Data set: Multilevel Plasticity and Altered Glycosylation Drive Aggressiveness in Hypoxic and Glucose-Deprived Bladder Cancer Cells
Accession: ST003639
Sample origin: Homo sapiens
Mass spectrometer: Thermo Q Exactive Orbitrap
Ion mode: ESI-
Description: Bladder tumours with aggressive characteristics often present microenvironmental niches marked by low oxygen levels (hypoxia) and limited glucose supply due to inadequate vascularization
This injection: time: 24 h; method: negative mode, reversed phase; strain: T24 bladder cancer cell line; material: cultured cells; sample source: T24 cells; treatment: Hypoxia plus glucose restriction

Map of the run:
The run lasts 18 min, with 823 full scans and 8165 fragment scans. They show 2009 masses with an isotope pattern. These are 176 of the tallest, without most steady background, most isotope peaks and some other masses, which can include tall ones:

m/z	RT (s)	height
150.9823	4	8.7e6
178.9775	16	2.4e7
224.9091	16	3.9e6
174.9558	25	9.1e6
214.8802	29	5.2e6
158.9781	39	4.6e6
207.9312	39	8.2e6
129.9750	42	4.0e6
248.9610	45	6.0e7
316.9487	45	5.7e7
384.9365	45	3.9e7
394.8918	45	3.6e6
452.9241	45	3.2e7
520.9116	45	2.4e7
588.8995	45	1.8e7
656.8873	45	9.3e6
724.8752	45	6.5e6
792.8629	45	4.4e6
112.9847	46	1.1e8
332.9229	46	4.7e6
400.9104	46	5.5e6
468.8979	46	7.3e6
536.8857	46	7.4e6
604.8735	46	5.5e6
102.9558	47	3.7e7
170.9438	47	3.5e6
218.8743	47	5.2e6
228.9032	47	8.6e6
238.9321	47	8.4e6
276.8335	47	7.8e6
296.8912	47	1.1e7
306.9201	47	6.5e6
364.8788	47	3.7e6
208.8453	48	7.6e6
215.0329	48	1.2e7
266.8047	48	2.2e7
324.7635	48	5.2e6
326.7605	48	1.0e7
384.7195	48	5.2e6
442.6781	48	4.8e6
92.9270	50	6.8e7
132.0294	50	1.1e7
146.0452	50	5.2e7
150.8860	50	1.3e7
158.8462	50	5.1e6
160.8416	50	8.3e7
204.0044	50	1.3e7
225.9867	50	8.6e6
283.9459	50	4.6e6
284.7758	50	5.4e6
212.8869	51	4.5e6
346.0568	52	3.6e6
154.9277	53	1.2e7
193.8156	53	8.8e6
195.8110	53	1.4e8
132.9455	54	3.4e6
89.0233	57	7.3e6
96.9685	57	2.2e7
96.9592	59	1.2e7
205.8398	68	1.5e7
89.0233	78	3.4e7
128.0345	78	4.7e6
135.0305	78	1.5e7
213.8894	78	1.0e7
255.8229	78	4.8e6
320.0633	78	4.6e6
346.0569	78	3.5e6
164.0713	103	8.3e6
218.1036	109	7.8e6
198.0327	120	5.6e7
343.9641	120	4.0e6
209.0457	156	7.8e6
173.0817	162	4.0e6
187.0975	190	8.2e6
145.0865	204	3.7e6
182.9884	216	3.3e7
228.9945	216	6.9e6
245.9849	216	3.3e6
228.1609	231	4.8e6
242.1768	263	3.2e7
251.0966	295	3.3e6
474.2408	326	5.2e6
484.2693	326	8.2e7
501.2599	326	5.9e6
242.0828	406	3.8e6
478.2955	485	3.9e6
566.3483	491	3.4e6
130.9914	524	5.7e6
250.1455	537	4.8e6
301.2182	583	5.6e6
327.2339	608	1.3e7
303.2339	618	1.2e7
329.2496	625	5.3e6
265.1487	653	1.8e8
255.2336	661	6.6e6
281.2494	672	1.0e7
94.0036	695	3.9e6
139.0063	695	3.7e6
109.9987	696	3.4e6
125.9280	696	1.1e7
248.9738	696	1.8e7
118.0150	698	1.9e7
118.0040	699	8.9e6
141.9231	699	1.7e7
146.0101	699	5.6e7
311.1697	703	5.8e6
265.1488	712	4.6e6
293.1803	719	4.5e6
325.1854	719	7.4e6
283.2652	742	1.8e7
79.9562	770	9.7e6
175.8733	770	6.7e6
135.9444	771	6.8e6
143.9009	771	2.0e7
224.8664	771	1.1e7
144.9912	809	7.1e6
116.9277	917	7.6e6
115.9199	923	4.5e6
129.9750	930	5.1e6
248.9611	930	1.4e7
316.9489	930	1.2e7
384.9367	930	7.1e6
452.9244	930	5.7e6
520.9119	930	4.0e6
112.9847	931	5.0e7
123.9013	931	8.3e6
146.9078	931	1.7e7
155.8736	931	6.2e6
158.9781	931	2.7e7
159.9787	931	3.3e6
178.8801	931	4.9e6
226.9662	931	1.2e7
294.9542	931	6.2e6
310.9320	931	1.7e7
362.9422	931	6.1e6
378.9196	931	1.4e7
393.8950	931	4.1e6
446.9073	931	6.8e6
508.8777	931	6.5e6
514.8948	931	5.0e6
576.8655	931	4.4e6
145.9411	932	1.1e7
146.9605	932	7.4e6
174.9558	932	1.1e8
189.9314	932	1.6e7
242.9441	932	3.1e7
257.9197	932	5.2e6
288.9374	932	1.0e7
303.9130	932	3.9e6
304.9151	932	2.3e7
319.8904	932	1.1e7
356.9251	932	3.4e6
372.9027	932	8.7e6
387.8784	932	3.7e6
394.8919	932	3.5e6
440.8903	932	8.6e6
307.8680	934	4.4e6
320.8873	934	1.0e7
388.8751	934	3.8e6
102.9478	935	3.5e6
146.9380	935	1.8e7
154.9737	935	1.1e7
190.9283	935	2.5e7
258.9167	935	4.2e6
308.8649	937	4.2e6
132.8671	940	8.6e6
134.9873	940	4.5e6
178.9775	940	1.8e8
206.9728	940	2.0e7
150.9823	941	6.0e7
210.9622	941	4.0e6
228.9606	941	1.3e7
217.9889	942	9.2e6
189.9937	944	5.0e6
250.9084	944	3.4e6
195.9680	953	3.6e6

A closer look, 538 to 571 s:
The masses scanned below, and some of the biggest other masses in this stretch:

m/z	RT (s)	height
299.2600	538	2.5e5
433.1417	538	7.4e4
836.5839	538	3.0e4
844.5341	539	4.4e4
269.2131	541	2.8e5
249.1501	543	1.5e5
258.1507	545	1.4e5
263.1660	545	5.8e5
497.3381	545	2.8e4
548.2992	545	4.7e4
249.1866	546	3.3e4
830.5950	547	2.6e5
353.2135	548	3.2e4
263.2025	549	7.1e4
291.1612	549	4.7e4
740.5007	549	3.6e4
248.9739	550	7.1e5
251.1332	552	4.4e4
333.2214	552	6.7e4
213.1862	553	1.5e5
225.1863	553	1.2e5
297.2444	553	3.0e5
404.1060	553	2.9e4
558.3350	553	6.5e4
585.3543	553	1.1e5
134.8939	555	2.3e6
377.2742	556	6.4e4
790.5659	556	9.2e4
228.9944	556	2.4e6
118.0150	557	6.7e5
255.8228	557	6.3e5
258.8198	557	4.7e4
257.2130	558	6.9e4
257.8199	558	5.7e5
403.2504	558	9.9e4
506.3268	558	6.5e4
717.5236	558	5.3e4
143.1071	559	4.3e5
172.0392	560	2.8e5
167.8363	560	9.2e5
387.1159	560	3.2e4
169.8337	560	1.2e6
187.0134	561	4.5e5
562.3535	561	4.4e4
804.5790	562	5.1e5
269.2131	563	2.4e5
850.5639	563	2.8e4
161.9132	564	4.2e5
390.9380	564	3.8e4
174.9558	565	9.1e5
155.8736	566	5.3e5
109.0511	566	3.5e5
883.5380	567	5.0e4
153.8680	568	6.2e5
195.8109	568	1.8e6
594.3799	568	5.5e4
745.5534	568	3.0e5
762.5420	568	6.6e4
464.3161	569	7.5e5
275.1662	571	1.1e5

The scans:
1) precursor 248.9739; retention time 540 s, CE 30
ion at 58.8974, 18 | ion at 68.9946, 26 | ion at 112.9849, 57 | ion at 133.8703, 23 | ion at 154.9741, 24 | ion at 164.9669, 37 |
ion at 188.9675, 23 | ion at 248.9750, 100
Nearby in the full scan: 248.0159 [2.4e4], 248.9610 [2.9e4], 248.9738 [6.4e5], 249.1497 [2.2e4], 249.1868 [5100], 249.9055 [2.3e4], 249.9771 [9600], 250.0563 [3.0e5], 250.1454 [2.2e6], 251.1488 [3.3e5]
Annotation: Reads as inorganic or metal-containing ion. Estimated probability 0.65.

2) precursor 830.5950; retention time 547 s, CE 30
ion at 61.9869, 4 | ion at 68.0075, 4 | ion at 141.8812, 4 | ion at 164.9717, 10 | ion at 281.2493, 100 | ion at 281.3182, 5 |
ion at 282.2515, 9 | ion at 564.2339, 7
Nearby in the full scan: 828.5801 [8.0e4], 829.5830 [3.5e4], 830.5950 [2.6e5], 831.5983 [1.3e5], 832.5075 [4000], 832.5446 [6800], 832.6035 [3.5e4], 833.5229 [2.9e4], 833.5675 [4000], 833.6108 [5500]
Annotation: Likely the lipid PC 36:2 (C44H84NO8P, [M+HCOO]-). This scan alone may not settle the call. Estimated probability 0.76.
Annotated peaks:
m/z 281.2493 C18H33O2-

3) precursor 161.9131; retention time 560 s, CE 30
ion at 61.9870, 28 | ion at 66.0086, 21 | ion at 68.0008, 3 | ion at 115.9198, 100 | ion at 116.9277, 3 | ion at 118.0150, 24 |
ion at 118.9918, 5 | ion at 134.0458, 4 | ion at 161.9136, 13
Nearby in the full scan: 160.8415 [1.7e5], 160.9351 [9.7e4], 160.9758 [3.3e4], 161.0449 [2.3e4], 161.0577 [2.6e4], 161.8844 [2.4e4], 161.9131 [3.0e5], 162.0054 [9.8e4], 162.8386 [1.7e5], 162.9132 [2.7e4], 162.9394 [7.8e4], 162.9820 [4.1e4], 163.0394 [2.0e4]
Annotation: Reads as inorganic or metal-containing ion. Estimated probability 0.80.

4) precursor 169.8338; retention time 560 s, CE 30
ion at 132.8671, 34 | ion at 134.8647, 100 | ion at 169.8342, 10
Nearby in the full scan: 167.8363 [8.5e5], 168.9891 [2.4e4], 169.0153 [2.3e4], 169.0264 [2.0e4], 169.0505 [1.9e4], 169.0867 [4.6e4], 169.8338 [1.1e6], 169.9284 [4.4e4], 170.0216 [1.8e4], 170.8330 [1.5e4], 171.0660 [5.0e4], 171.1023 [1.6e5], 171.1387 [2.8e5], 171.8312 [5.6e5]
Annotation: Reads as inorganic or metal-containing ion. Estimated probability 0.80.

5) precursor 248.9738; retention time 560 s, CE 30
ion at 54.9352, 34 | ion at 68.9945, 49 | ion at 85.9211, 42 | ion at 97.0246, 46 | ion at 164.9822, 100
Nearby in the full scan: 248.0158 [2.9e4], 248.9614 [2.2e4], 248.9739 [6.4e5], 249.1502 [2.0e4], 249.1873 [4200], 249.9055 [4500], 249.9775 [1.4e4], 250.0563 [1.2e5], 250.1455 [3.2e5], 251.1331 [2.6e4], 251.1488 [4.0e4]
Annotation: Reads as inorganic or metal-containing ion. Estimated probability 0.65.

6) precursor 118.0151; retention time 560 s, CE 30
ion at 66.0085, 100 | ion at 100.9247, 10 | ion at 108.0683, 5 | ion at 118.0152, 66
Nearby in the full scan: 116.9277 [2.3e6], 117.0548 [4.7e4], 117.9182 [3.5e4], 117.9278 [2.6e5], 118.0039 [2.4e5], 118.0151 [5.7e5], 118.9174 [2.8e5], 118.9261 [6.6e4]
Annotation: Ion formula probably C3H4NO4-. This scan alone may not settle the call. The spectrum may be mixed.

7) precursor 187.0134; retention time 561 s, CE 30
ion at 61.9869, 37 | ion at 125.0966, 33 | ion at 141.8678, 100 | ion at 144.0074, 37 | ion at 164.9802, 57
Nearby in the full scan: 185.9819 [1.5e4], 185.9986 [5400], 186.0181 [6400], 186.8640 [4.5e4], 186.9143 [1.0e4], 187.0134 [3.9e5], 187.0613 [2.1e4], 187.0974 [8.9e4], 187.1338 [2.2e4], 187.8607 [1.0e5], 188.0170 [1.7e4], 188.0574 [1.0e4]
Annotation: Reads as inorganic or metal-containing ion. Estimated probability 0.80.

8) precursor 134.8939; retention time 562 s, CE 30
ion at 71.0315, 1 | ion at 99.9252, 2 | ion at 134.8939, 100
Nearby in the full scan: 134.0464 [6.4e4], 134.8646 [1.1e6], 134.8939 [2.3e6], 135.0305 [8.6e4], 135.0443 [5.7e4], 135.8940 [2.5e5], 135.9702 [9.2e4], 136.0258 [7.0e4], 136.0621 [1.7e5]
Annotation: Reads as inorganic or metal-containing ion. This scan alone may not settle the call. Estimated probability 0.77.

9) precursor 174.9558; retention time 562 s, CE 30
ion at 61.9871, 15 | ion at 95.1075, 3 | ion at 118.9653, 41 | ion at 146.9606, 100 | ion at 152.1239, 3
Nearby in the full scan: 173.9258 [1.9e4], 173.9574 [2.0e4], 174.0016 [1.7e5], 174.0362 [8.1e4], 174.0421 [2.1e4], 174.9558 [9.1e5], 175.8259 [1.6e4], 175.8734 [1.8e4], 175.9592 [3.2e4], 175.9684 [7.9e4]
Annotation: Reads as inorganic or metal-containing ion. Estimated probability 0.80.

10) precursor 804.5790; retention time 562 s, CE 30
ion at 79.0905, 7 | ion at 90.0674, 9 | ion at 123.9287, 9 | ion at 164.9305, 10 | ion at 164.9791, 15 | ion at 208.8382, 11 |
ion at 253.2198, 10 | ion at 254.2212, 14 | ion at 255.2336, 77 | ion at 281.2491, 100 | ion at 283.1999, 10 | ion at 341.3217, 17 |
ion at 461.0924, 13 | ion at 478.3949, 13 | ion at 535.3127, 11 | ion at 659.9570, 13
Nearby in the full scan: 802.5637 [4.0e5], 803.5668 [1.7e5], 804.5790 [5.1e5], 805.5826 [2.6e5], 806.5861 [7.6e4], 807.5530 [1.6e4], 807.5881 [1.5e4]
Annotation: Likely the lipid PC 34:1 (C42H82NO8P, [M+HCOO]-). This scan alone may not settle the call. Estimated probability 0.83.
Annotated peaks:
m/z 341.3217 C25H41-
m/z 281.2491 C18H33O2-
m/z 255.2336 C16H31O2-

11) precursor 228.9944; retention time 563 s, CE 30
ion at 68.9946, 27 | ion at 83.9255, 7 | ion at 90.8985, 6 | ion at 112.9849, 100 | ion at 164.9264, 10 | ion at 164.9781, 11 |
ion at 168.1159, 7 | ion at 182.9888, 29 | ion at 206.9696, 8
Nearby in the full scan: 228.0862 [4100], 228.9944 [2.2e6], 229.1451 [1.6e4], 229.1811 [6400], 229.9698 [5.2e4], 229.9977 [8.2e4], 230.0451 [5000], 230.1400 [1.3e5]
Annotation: The ion is C4H3F6O4-. This ion alone may not settle the call.

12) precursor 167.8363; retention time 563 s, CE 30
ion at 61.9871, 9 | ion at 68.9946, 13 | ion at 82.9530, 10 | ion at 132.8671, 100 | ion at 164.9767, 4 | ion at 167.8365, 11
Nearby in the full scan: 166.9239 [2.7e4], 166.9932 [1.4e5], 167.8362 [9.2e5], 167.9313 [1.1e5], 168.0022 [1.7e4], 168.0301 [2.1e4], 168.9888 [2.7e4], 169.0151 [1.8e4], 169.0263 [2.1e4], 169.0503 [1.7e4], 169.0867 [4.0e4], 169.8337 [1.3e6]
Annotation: Reads as inorganic or metal-containing ion. Estimated probability 0.80.

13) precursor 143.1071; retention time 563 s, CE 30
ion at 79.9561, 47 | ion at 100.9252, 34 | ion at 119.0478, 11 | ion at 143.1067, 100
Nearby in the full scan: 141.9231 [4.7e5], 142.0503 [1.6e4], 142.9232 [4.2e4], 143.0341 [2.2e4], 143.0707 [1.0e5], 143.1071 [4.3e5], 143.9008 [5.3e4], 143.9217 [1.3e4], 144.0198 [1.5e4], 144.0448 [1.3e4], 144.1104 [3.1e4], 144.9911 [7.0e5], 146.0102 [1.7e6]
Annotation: Reads as inorganic or metal-containing ion. This scan alone may not settle the call. Estimated probability 0.78.

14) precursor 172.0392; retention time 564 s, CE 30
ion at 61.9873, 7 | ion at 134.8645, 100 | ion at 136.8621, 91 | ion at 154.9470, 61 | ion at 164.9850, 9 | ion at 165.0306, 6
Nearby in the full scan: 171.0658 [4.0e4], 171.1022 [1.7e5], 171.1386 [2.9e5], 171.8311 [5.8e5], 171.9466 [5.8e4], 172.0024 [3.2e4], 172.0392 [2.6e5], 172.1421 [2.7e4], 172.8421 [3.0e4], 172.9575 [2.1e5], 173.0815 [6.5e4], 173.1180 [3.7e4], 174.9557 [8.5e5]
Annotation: Reads as inorganic or metal-containing ion. Estimated probability 0.80. The spectrum may be mixed.

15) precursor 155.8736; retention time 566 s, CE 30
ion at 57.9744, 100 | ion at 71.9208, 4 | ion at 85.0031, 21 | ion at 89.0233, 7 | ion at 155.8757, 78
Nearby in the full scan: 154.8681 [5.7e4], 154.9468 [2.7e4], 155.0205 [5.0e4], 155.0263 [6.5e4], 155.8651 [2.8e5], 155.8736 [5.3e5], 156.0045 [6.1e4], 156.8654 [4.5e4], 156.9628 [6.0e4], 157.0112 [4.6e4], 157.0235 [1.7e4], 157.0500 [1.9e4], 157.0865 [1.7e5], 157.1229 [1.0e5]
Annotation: Reads as inorganic or metal-containing ion. Estimated probability 0.80.

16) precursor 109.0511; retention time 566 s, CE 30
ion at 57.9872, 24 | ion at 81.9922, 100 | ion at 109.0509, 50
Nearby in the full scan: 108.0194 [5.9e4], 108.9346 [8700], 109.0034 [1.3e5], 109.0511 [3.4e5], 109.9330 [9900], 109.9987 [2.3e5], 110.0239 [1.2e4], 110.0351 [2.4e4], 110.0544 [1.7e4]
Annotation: Ion formula probably C3H9O4-. This scan alone may not settle the call. Some main peaks are unassigned, so the spectrum may be mixed.

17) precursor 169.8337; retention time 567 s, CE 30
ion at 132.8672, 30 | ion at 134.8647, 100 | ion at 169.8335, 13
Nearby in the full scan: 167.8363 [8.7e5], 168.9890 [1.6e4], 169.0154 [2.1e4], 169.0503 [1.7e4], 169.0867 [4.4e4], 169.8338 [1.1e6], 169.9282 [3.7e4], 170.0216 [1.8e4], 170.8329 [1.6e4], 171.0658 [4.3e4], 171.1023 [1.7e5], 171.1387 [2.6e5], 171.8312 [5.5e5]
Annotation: Reads as inorganic or metal-containing ion. This scan alone may not settle the call. Estimated probability 0.78.

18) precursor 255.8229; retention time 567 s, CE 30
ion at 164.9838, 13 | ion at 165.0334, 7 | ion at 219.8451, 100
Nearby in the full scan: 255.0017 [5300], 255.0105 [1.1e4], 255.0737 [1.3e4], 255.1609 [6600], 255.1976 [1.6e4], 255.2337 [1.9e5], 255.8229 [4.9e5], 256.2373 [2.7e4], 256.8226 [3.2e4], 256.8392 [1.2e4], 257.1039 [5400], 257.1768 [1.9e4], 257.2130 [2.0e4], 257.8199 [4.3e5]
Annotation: Reads as inorganic or metal-containing ion. This scan alone may not settle the call. Estimated probability 0.78.

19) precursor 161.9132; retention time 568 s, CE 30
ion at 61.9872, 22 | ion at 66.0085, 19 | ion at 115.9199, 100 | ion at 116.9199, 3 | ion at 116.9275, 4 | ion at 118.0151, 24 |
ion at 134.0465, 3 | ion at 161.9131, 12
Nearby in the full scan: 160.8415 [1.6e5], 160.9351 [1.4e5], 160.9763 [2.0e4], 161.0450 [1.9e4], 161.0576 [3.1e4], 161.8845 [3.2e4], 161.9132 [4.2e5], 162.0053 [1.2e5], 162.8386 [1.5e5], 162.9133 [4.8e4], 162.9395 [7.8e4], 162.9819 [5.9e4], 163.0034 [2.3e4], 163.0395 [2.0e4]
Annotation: Reads as inorganic or metal-containing ion. Estimated probability 0.80.

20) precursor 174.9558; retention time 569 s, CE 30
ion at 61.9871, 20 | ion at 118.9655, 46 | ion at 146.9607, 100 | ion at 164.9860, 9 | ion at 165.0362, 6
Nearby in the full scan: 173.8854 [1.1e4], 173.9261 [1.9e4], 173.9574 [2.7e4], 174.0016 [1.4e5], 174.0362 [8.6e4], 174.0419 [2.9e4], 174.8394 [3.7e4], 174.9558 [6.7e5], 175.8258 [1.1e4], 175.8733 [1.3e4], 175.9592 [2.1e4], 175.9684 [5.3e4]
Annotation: Reads as inorganic or metal-containing ion. Estimated probability 0.80.

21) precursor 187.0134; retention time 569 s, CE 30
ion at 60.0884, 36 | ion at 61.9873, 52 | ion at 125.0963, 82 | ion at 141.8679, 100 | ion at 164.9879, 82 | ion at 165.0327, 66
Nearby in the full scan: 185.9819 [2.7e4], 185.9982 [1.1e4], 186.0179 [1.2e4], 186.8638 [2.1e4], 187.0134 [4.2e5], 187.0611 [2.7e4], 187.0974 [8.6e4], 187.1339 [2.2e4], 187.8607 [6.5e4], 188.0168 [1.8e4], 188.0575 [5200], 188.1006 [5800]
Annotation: Reads as inorganic or metal-containing ion. This scan alone may not settle the call. Estimated probability 0.78.

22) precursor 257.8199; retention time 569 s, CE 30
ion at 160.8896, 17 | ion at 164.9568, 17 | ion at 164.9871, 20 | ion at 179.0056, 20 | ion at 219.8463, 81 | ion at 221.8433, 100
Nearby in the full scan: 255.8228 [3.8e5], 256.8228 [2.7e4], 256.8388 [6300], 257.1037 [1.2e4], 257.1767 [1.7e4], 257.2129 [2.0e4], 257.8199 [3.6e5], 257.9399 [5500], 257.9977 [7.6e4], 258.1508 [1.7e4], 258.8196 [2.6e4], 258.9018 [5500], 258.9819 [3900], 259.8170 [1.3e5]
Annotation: Reads as inorganic or metal-containing ion. This scan alone may not settle the call. Estimated probability 0.78.

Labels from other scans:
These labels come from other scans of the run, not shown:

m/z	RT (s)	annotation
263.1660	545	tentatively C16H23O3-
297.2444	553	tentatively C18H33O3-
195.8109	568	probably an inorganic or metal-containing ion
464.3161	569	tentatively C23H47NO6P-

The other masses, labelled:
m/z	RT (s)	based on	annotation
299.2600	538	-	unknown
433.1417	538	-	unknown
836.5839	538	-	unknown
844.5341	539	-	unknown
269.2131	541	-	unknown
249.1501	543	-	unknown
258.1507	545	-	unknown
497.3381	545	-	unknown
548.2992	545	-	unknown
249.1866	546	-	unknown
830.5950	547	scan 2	likely PC 36:2, C44H84NO8P [M+HCOO]-
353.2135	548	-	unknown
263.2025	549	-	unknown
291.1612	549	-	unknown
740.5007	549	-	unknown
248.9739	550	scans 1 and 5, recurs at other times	probably an inorganic or metal-containing ion (perhaps background, or a peak's tail)
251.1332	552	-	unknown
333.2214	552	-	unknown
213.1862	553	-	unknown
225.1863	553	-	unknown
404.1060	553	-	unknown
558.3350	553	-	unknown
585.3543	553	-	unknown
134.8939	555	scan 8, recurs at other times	probably an inorganic or metal-containing ion (perhaps background, or a peak's tail)
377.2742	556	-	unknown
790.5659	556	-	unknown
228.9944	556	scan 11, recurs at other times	probably C4H3F6O4- (perhaps background, or a peak's tail)
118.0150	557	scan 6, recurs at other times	tentatively C3H4NO4- (the spectrum may be mixed) (perhaps background, or a peak's tail)
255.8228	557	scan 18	probably an inorganic or metal-containing ion
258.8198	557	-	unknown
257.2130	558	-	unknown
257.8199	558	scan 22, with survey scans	probably an isotope peak of 255.8228
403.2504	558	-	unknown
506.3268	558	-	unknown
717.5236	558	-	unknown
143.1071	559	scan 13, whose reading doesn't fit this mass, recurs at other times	unknown (perhaps background, or a peak's tail)
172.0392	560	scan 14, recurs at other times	probably an inorganic or metal-containing ion (perhaps background, or a peak's tail)
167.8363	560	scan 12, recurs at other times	probably an inorganic or metal-containing ion (perhaps background, or a peak's tail)
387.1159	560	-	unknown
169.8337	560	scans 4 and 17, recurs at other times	probably an inorganic or metal-containing ion (perhaps background, or a peak's tail)
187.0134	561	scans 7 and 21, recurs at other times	probably an inorganic or metal-containing ion (perhaps background, or a peak's tail)
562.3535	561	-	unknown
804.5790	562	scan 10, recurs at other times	likely PC 34:1, C42H82NO8P [M+HCOO]- (perhaps background, or a peak's tail)
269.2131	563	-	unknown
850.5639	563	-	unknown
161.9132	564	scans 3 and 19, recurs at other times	probably an inorganic or metal-containing ion (perhaps background, or a peak's tail)
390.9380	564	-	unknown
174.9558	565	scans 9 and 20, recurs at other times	probably an inorganic or metal-containing ion (perhaps background, or a peak's tail)
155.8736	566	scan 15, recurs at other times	probably an inorganic or metal-containing ion (perhaps background, or a peak's tail)
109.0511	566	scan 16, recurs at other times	tentatively C3H9O4- (the spectrum may be mixed) (perhaps background, or a peak's tail)
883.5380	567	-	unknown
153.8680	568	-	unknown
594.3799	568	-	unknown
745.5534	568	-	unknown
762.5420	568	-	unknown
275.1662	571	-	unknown